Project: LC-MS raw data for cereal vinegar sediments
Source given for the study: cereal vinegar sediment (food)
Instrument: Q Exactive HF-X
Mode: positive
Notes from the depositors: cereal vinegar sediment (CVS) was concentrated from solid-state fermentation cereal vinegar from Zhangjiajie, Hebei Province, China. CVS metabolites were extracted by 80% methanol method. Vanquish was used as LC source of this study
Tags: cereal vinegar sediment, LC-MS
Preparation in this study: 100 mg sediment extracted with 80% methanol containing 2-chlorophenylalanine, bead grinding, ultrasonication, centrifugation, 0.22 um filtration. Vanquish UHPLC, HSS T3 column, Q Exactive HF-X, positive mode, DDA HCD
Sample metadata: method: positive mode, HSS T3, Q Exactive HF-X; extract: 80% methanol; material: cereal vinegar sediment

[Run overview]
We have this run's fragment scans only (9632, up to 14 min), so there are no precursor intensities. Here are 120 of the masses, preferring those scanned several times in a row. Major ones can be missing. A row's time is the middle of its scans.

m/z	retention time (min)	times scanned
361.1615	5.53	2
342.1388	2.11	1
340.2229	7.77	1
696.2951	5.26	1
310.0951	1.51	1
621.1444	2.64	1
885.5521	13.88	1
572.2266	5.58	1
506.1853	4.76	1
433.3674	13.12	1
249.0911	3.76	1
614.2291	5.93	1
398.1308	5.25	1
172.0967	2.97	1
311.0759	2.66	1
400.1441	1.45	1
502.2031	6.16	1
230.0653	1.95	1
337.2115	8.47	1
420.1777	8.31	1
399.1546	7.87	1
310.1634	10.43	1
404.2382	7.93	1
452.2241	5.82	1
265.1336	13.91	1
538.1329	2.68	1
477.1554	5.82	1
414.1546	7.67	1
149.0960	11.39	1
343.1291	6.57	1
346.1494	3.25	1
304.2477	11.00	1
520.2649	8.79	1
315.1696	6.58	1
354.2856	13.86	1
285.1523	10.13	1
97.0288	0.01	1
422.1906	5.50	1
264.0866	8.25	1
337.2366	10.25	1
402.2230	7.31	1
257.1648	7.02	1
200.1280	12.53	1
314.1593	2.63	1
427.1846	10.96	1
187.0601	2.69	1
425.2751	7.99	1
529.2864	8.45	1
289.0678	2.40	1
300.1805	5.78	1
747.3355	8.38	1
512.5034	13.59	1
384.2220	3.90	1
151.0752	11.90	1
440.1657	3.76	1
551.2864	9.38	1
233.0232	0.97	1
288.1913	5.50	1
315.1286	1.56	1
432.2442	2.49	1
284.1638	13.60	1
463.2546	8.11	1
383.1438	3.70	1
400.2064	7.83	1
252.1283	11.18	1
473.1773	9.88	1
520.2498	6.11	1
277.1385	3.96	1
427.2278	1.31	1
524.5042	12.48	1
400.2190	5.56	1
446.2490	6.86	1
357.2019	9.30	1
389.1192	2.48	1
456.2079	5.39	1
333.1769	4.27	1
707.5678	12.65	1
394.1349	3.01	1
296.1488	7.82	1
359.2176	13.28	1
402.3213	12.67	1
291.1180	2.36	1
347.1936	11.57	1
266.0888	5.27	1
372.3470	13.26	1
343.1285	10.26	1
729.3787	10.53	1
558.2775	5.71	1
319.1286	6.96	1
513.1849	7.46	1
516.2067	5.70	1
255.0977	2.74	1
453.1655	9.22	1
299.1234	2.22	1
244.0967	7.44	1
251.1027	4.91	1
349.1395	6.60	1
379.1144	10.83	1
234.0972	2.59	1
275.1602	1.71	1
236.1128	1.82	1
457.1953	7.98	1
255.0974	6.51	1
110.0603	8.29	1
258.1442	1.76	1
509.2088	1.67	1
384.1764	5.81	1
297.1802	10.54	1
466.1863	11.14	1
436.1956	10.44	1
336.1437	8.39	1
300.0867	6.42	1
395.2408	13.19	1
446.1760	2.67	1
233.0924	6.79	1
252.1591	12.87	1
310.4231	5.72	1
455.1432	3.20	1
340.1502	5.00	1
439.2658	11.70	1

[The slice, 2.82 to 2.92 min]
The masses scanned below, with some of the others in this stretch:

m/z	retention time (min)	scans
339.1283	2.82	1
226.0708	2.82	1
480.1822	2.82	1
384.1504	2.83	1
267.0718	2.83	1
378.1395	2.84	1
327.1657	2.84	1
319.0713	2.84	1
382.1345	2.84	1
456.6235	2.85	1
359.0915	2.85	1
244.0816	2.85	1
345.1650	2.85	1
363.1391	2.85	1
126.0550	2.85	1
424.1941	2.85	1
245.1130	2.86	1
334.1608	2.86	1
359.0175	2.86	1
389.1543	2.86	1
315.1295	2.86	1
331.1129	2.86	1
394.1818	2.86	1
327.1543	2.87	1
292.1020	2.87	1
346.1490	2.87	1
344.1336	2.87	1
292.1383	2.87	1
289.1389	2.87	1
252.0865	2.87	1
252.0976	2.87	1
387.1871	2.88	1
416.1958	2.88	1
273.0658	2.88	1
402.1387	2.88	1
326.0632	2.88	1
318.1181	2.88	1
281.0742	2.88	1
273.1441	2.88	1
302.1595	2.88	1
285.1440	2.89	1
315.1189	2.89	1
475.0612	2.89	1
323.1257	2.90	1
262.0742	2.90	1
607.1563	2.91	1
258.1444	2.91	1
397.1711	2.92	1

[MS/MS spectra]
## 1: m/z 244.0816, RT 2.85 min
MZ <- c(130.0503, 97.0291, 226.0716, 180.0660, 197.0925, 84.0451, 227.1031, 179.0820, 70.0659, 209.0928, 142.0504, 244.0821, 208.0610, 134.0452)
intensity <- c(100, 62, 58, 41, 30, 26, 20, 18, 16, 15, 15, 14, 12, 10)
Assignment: C10H14NO6+; most likely C10H13NO6 as [M+H]+. No structure assigned. Confidence 0.98. Class: Carboxylic acids and derivatives.
Peak formulas, by exact mass:
  70.0659 C4H8N+
  84.0451 C4H6NO+
  97.0291 C5H5O2+
  130.0503 C5H8NO3+
  134.0452 C4H8NO4+
  142.0504 C6H8NO3+
  180.0660 C9H10NO3+ (loss of CH2O2 + H2O)
  208.0610 C10H10NO4+ (loss of 2 H2O)
  226.0716 C10H12NO5+ (loss of H2O)
  244.0821 C10H14NO6+ precursor

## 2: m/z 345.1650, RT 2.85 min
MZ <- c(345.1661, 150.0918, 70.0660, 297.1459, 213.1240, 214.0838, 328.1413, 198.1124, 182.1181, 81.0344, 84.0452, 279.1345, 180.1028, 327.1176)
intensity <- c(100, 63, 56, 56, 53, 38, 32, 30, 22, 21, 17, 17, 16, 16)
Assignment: Best ion formula, uncertain: C15H25N2O7+. Confidence 0.82.
Peak formulas, by exact mass:
  70.0660 C4H8N+
  81.0344 C5H5O+
  84.0452 C4H6NO+
  150.0918 C9H12NO+
  180.1028 C10H14NO2+
  182.1181 C10H16NO2+
  198.1124 C10H16NO3+
  213.1240 C10H17N2O3+
  214.0838 C10H14O5+•
  279.1345 C14H19N2O4+
  297.1459 C14H21N2O5+ (loss of CH4O2)
  328.1413 C15H22NO7+ (loss of NH3)
  345.1661 C15H25N2O7+ precursor

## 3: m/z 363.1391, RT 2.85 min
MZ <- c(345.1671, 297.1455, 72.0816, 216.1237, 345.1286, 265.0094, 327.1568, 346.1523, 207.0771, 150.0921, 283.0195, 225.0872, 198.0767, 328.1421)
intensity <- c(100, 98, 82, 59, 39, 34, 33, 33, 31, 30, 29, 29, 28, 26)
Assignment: C14H23N2O9+; most likely C14H22N2O9 as [M+H]+. No structure assigned. Confidence 0.89. Class: Diazines. A better scan would help confirm this.
Peak formulas, by exact mass:
  72.0816 C4H10N+
  150.0921 C9H12NO+
  198.0767 C9H12NO4+
  216.1237 C10H18NO4+
  225.0872 C10H13N2O4+

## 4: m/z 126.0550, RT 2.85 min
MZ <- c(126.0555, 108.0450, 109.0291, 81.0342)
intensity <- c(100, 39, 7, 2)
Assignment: Composition C6H8NO2+; not identified further. Confidence 1.00.
Peak formulas, by exact mass:
  81.0342 C5H5O+ (loss of CH3NO)
  108.0450 C6H6NO+ (loss of H2O)
  109.0291 C6H5O2+ (loss of NH3)
  126.0555 C6H8NO2+ precursor

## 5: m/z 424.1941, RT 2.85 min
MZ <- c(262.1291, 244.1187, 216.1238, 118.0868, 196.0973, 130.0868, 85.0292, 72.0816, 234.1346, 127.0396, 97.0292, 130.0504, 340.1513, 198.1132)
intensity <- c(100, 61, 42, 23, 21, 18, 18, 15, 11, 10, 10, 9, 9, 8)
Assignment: Ranked ion formulas (unconfirmed): C19H31NNaO8+ 0.24. Small ions: 130.0868 C6H12NO2+, 130.0504 C5H8NO3+, 127.0396 C6H7O3+, 118.0868 C5H12NO2+, 97.0292 C5H5O2+, 85.0292 C4H5O2+, 72.0816 C4H10N+.

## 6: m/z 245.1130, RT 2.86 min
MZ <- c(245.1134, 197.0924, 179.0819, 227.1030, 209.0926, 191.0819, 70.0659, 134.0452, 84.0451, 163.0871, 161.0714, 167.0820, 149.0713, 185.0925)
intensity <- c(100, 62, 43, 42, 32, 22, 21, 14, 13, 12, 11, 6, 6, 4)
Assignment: Composition C10H17N2O5+; not identified further. Confidence 1.00.
Peak formulas, by exact mass:
  70.0659 C4H8N+
  84.0451 C4H6NO+
  134.0452 C4H8NO4+
  149.0713 C8H9N2O+
  161.0714 C9H9N2O+
  163.0871 C9H11N2O+
  167.0820 C8H11N2O2+ (loss of C2H6O3)
  179.0819 C9H11N2O2+
  185.0925 C8H13N2O3+ (loss of C2H4O2)
  191.0819 C10H11N2O2+ (loss of 3 H2O)
  197.0924 C9H13N2O3+ (loss of CH4O2)
  209.0926 C10H13N2O3+ (loss of 2 H2O)
  227.1030 C10H15N2O4+ (loss of H2O)
  245.1134 C10H17N2O5+ precursor

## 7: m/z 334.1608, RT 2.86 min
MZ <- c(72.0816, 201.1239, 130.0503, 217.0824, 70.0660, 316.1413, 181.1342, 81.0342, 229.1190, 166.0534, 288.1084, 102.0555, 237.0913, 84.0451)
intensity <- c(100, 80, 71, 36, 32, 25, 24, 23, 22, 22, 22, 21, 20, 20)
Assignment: C13H24N3O7+; most likely C13H23N3O7 as [M+H]+. No structure assigned. Confidence 0.99.
Peak formulas, by exact mass:
  70.0660 C4H8N+
  72.0816 C4H10N+
  81.0342 C5H5O+
  84.0451 C4H6NO+
  102.0555 C4H8NO2+
  130.0503 C5H8NO3+
  166.0534 C11H6N2+•
  181.1342 C10H17N2O+
  201.1239 C9H17N2O3+
  217.0824 C8H13N2O5+
  229.1190 C10H17N2O4+
  288.1084 C12H18NO7+ (loss of CH6N2)

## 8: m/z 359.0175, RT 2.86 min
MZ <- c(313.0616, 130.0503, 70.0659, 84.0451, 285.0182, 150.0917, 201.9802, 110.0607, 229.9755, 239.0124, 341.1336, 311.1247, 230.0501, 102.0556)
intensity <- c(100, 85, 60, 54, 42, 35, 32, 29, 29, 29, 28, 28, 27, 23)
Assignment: Losses from the precursor: C2H2O3 to 285.0182, C5H7NO3 to 229.9755. Small ions: 150.0917 C9H12NO+, 130.0503 C5H8NO3+, 110.0607 C6H8NO+, 102.0556 C4H8NO2+, 84.0451 C4H6NO+, 70.0659 C4H8N+. Often a marker: 84.0451 (glutamate or glutamine fragment), 70.0659 (proline immonium); isomers are possible.

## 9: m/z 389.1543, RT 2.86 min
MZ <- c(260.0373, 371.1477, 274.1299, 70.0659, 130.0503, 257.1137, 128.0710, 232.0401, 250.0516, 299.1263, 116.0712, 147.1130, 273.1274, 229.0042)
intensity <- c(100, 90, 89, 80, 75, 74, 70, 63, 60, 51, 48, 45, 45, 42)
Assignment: Losses from the precursor: C5H8O4 to 257.1137. Small ions: 147.1130 C6H15N2O2+, 130.0503 C5H8NO3+, 128.0710 C6H10NO2+, 116.0712 C5H10NO2+, 70.0659 C4H8N+. Often a marker: 70.0659 (proline immonium); isomers are possible.

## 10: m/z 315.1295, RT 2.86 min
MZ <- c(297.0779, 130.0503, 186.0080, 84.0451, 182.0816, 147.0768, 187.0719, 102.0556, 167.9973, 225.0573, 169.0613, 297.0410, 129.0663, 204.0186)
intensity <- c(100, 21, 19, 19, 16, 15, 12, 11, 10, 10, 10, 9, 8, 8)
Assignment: Small ions: 169.0613 C7H9N2O3+, 147.0768 C5H11N2O3+, 130.0503 C5H8NO3+, 129.0663 C5H9N2O2+, 102.0556 C4H8NO2+, 84.0451 C4H6NO+. Often a marker: 84.0451 (glutamate or glutamine fragment); isomers are possible.

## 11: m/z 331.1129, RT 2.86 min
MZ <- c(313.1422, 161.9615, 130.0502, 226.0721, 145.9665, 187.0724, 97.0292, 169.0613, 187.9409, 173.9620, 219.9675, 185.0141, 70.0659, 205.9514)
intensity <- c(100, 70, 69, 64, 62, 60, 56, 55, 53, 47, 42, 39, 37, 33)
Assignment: Best ion formula, uncertain: C13H19N2O8+.

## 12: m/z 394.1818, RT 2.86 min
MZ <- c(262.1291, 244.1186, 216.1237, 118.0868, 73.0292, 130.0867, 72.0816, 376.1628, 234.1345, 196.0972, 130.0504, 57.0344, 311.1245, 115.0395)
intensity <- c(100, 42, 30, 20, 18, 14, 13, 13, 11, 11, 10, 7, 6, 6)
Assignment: C15H28N3O9+; most likely C15H27N3O9 as [M+H]+. No structure assigned. Confidence 0.81.
Peak formulas, by exact mass:
  57.0344 C3H5O+
  72.0816 C4H10N+
  73.0292 C3H5O2+
  115.0395 C5H7O3+
  118.0868 C5H12NO2+
  130.0504 C5H8NO3+
  130.0867 C6H12NO2+
  196.0972 C10H14NO3+
  216.1237 C10H18NO4+
  234.1345 C10H20NO5+
  244.1186 C11H18NO5+
  262.1291 C11H20NO6+
  311.1245 C14H19N2O6+

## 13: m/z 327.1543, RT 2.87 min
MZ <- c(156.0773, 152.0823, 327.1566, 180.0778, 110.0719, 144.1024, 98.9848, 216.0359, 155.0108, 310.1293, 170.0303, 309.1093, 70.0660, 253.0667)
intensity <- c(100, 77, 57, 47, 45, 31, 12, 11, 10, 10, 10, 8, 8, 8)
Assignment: Best ion formula, uncertain: C15H23N2O6+. This ion alone may not settle the call.

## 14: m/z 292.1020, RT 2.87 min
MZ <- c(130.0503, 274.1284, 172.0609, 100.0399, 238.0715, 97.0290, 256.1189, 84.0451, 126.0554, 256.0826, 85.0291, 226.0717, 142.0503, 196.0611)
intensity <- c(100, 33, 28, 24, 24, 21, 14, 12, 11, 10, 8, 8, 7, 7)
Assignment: C11H18NO8+; most likely C11H17NO8 as [M+H]+. No structure assigned. Confidence 0.72.
Ranked candidates for C11H17NO8 [M+H]+:
  N-Fructosyl pyroglutamate, O=C(O)C1CCC(=O)N1CC1(O)OC(CO)C(O)C1O, p=0.11
  O=C(O)C1CCC(=O)N1C1OC(CO)C(O)C(O)C1O (in silico), p=0.05
  O=C(O)C1CCC(=O)N1C1(CO)OC(CO)C(O)C1O, p=0.04
  not listed, p=0.80
Peak formulas, by exact mass:
  84.0451 C4H6NO+
  85.0291 C4H5O2+
  97.0290 C5H5O2+
  100.0399 C4H6NO2+
  126.0554 C6H8NO2+
  130.0503 C5H8NO3+
  142.0503 C6H8NO3+
  172.0609 C7H10NO4+
  196.0611 C9H10NO4+
  226.0717 C10H12NO5+
  238.0715 C11H12NO5+ (loss of 3 H2O)
  256.0826 C11H14NO6+ (loss of 2 H2O)

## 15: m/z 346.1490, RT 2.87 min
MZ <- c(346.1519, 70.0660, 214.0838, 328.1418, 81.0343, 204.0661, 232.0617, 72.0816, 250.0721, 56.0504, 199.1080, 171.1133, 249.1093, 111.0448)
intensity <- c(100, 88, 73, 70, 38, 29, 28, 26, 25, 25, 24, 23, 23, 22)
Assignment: Small ions: 171.1133 C8H15N2O2+, 111.0448 C6H7O2+, 81.0343 C5H5O+, 72.0816 C4H10N+, 70.0660 C4H8N+. Often a marker: 70.0660 (proline immonium); isomers are possible.

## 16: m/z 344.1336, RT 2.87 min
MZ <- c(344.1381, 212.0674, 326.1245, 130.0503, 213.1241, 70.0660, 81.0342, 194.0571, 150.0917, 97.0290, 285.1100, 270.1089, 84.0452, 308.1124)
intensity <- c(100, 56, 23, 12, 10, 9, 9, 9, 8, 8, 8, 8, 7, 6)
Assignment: Losses from the precursor: H2O to 326.1245. Small ions: 150.0917 C9H12NO+, 130.0503 C5H8NO3+, 97.0290 C5H5O2+, 84.0452 C4H6NO+, 81.0342 C5H5O+.

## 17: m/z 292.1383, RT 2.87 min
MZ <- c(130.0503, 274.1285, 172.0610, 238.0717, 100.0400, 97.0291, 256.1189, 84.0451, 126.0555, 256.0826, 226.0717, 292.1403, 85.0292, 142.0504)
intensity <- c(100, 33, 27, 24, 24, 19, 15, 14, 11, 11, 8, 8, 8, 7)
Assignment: Composition C12H22NO7+; not identified further. Confidence 0.99.
Peak formulas, by exact mass:
  84.0451 C4H6NO+
  85.0292 C4H5O2+
  97.0291 C5H5O2+
  100.0400 C4H6NO2+
  126.0555 C6H8NO2+
  130.0503 C5H8NO3+
  142.0504 C6H8NO3+
  172.0610 C7H10NO4+
  226.0717 C10H12NO5+
  256.1189 C12H18NO5+ (loss of 2 H2O)
  292.1403 C12H22NO7+ precursor

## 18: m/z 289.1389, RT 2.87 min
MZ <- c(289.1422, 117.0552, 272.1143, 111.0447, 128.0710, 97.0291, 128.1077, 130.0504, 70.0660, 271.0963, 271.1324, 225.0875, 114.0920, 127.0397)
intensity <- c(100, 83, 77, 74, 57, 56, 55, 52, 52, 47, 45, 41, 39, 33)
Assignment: Composition C12H21N2O6+; not identified further. Confidence 0.99.
Peak formulas, by exact mass:
  70.0660 C4H8N+
  97.0291 C5H5O2+
  111.0447 C6H7O2+
  114.0920 C6H12NO+
  117.0552 C5H9O3+
  127.0397 C6H7O3+
  128.0710 C6H10NO2+
  128.1077 C7H14NO+
  130.0504 C5H8NO3+
  225.0875 C10H13N2O4+
  272.1143 C12H18NO6+ (loss of NH3)
  289.1422 C12H21N2O6+ precursor

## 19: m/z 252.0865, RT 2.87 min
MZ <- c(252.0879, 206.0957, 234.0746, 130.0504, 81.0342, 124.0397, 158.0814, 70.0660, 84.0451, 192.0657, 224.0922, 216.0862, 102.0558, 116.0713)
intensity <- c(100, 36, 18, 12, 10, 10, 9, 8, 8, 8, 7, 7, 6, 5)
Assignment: Composition C12H14NO5+; not identified further. Confidence 0.95.
Peak formulas, by exact mass:
  70.0660 C4H8N+
  81.0342 C5H5O+
  84.0451 C4H6NO+
  102.0558 C4H8NO2+
  116.0713 C5H10NO2+
  124.0397 C6H6NO2+
  130.0504 C5H8NO3+
  192.0657 C10H10NO3+ (loss of C2H4O2)
  224.0922 C11H14NO4+ (loss of CO)
  252.0879 C12H14NO5+ precursor

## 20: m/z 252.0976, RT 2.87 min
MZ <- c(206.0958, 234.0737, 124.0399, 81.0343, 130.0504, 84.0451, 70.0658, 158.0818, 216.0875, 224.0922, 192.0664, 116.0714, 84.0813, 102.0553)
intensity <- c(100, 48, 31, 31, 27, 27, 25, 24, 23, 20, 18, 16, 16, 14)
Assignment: Small ions: 158.0818 C7H12NO3+, 130.0504 C5H8NO3+, 124.0399 C6H6NO2+, 116.0714 C5H10NO2+, 102.0553 C4H8NO2+, 84.0813 C5H10N+, 84.0451 C4H6NO+, 81.0343 C5H5O+, 70.0658 C4H8N+. Often a marker: 84.0813 (lysine or pipecolate immonium), 84.0451 (glutamate or glutamine fragment), 70.0658 (proline immonium); isomers are possible.

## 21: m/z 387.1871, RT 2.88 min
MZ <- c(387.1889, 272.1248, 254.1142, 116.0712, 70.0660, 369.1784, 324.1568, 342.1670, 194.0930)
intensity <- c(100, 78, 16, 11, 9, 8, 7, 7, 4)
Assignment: C16H27N4O7+; most likely C16H26N4O7 as [M+H]+. No structure assigned. Confidence 0.88. Class: Carboxylic acids and derivatives.
Peak formulas, by exact mass:
  70.0660 C4H8N+
  116.0712 C5H10NO2+
  194.0930 C9H12N3O2+
  254.1142 C11H16N3O4+
  272.1248 C11H18N3O5+
  324.1568 C15H22N3O5+ (loss of CH5NO2)
  342.1670 C15H24N3O6+ (loss of CH3NO)
  369.1784 C16H25N4O6+ (loss of H2O)
  387.1889 C16H27N4O7+ precursor

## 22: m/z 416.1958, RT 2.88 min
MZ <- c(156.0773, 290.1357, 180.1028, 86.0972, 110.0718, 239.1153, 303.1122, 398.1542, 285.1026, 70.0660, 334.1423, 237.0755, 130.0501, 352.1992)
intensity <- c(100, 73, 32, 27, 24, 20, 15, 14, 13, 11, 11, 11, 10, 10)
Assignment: Best ion formula, uncertain: C17H30N5O5S+. Confidence 0.51.
Peak formulas, by exact mass:
  70.0660 C4H8N+
  86.0972 C5H12N+
  110.0718 C5H8N3+
  130.0501 C5H8NO3+
  156.0773 C6H10N3O2+
  180.1028 C10H14NO2+
  237.0755 C10H11N3O4+•
  239.1153 C10H15N4O3+
  285.1026 C11H17N4O3S+
  352.1992 C16H26N5O4+ (loss of CH4OS)

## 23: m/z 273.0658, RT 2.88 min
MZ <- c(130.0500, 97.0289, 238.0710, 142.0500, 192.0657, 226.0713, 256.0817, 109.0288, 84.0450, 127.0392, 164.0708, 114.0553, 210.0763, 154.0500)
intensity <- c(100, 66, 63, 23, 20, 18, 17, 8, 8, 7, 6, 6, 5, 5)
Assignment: Ranked ion formulas (unconfirmed): C9H13N4O4S+ 0.24. Small ions: 142.0500 C6H8NO3+, 130.0500 C5H8NO3+, 127.0392 C6H7O3+, 114.0553 C5H8NO2+, 109.0288 C6H5O2+, 97.0289 C5H5O2+, 84.0450 C4H6NO+.

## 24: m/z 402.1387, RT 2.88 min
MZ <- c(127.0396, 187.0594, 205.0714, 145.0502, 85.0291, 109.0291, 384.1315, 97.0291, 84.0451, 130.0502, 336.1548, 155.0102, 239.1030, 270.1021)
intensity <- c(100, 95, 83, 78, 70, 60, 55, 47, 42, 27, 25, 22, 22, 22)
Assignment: Best ion formula, uncertain: C17H24NO10+. Confidence 0.54.
Peak formulas, by exact mass:
  84.0451 C4H6NO+
  85.0291 C4H5O2+
  97.0291 C5H5O2+
  109.0291 C6H5O2+
  127.0396 C6H7O3+
  130.0502 C5H8NO3+
  145.0502 C6H9O4+
  205.0714 C8H13O6+
  384.1315 C17H22NO9+ (loss of H2O)

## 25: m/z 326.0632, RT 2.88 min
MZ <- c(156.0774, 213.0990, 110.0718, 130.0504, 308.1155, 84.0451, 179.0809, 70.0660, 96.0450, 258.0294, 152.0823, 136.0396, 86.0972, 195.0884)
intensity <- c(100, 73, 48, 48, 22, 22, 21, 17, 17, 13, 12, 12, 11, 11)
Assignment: Small ions: 156.0774 C6H10N3O2+, 152.0823 C7H10N3O+, 130.0504 C5H8NO3+, 110.0718 C5H8N3+, 96.0450 C5H6NO+, 86.0972 C5H12N+, 84.0451 C4H6NO+, 70.0660 C4H8N+. Often a marker: 110.0718 (histidine immonium), 84.0451 (glutamate or glutamine fragment), 70.0660 (proline immonium); isomers are possible.

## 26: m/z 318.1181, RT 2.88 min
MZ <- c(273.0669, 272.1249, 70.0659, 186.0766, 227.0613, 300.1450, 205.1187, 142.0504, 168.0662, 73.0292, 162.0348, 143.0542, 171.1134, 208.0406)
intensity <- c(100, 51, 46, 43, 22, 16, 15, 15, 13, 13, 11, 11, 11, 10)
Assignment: Best ion formula, uncertain: C13H20NO8+. This ion alone may not settle the call.

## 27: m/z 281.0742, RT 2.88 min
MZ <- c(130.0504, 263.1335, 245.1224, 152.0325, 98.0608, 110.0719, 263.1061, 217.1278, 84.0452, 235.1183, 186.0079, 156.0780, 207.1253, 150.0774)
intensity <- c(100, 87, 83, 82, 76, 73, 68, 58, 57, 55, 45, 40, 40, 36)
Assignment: Best ion formula, uncertain: C10H14N2NaO6+.

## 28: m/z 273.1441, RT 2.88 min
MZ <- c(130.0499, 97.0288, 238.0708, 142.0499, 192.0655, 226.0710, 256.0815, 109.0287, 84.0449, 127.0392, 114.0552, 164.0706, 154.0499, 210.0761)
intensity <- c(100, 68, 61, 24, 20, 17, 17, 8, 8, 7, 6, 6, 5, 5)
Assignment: Composition C12H21N2O5+; not identified further. This ion alone may not settle the call. Confidence 0.91.
Peak formulas, by exact mass:
  84.0449 C4H6NO+
  97.0288 C5H5O2+
  109.0287 C6H5O2+
  114.0552 C5H8NO2+
  127.0392 C6H7O3+
  130.0499 C5H8NO3+
  142.0499 C6H8NO3+
  154.0499 C7H8NO3+
  164.0706 C9H10NO2+
  192.0655 C10H10NO3+
  210.0761 C10H12NO4+

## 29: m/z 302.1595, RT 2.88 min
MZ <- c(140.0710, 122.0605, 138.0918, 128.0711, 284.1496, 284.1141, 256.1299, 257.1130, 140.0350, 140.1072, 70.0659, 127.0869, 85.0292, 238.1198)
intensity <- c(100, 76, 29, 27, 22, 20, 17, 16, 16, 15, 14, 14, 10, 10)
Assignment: C14H24NO6+; most likely C14H23NO6 as [M+H]+. No structure assigned. Confidence 0.86.
Peak formulas, by exact mass:
  70.0659 C4H8N+
  85.0292 C4H5O2+
  122.0605 C7H8NO+
  128.0711 C6H10NO2+
  138.0918 C8H12NO+
  140.0350 C6H6NO3+
  140.0710 C7H10NO2+
  140.1072 C8H14NO+
  284.1496 C14H22NO5+ (loss of H2O)

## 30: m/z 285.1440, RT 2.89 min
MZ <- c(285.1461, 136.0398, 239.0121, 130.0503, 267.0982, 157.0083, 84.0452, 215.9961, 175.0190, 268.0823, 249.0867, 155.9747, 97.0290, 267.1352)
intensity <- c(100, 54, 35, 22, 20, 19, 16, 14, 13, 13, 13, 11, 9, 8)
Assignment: Best ion formula, uncertain: C13H21N2O5+.

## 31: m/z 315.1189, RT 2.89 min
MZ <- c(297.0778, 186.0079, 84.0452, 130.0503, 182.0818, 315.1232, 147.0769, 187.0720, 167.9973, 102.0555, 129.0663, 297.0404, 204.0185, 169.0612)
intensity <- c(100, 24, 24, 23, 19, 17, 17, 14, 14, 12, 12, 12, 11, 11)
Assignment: Best ion formula, uncertain: C13H19N2O7+. This ion alone may not settle the call.

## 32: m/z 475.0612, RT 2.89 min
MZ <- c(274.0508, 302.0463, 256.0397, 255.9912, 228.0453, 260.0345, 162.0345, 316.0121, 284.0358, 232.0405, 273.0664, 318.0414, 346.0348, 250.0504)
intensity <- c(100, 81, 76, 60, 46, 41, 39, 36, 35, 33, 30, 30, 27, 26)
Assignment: Unknown.

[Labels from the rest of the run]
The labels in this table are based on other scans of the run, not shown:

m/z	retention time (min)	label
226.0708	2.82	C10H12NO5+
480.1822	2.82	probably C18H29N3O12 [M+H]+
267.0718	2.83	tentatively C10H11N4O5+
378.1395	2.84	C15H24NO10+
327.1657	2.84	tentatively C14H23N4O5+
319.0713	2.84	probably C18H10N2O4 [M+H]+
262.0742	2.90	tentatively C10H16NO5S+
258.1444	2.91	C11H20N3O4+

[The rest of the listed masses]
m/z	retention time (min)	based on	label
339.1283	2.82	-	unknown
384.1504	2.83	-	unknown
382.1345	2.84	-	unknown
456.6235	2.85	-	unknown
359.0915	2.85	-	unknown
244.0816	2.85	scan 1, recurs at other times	probably C10H13NO6 [M+H]+ (perhaps background, or a peak's tail)
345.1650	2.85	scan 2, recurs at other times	tentatively C15H25N2O7+ (perhaps background, or a peak's tail)
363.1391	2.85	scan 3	probably C14H22N2O9 [M+H]+
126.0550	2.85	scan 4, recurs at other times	C6H8NO2+ (perhaps background, or a peak's tail)
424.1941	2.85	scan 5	unknown
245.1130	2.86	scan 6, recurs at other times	C10H17N2O5+ (perhaps background, or a peak's tail)
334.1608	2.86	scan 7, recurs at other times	probably C13H23N3O7 [M+H]+ (perhaps background, or a peak's tail)
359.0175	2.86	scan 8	unknown
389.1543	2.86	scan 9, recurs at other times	unknown (perhaps background, or a peak's tail)
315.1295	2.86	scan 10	unknown
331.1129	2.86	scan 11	tentatively C13H19N2O8+
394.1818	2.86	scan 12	probably C15H27N3O9 [M+H]+
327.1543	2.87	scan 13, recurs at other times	tentatively C15H23N2O6+ (perhaps background, or a peak's tail)
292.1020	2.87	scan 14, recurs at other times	probably C11H17NO8 [M+H]+ (perhaps background, or a peak's tail)
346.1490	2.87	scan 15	unknown
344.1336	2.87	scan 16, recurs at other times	unknown (perhaps background, or a peak's tail)
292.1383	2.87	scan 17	C12H22NO7+
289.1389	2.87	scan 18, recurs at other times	C12H21N2O6+ (perhaps background, or a peak's tail)
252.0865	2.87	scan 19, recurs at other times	C12H14NO5+ (perhaps background, or a peak's tail)
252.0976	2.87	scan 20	unknown
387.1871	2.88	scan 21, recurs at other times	probably C16H26N4O7 [M+H]+ (perhaps background, or a peak's tail)
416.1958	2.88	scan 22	tentatively C17H30N5O5S+
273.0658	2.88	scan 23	unknown
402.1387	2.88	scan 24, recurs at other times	tentatively C17H24NO10+ (perhaps background, or a peak's tail)
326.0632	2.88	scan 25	unknown
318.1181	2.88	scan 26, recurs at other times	tentatively C13H20NO8+ (perhaps background, or a peak's tail)
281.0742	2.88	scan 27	tentatively C10H14N2NaO6+
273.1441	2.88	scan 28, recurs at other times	probably C12H21N2O5+ (perhaps background, or a peak's tail)
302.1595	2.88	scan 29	probably C14H23NO6 [M+H]+
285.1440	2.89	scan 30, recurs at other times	tentatively C13H21N2O5+ (perhaps background, or a peak's tail)
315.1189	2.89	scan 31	tentatively C13H19N2O7+
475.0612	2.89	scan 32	unknown
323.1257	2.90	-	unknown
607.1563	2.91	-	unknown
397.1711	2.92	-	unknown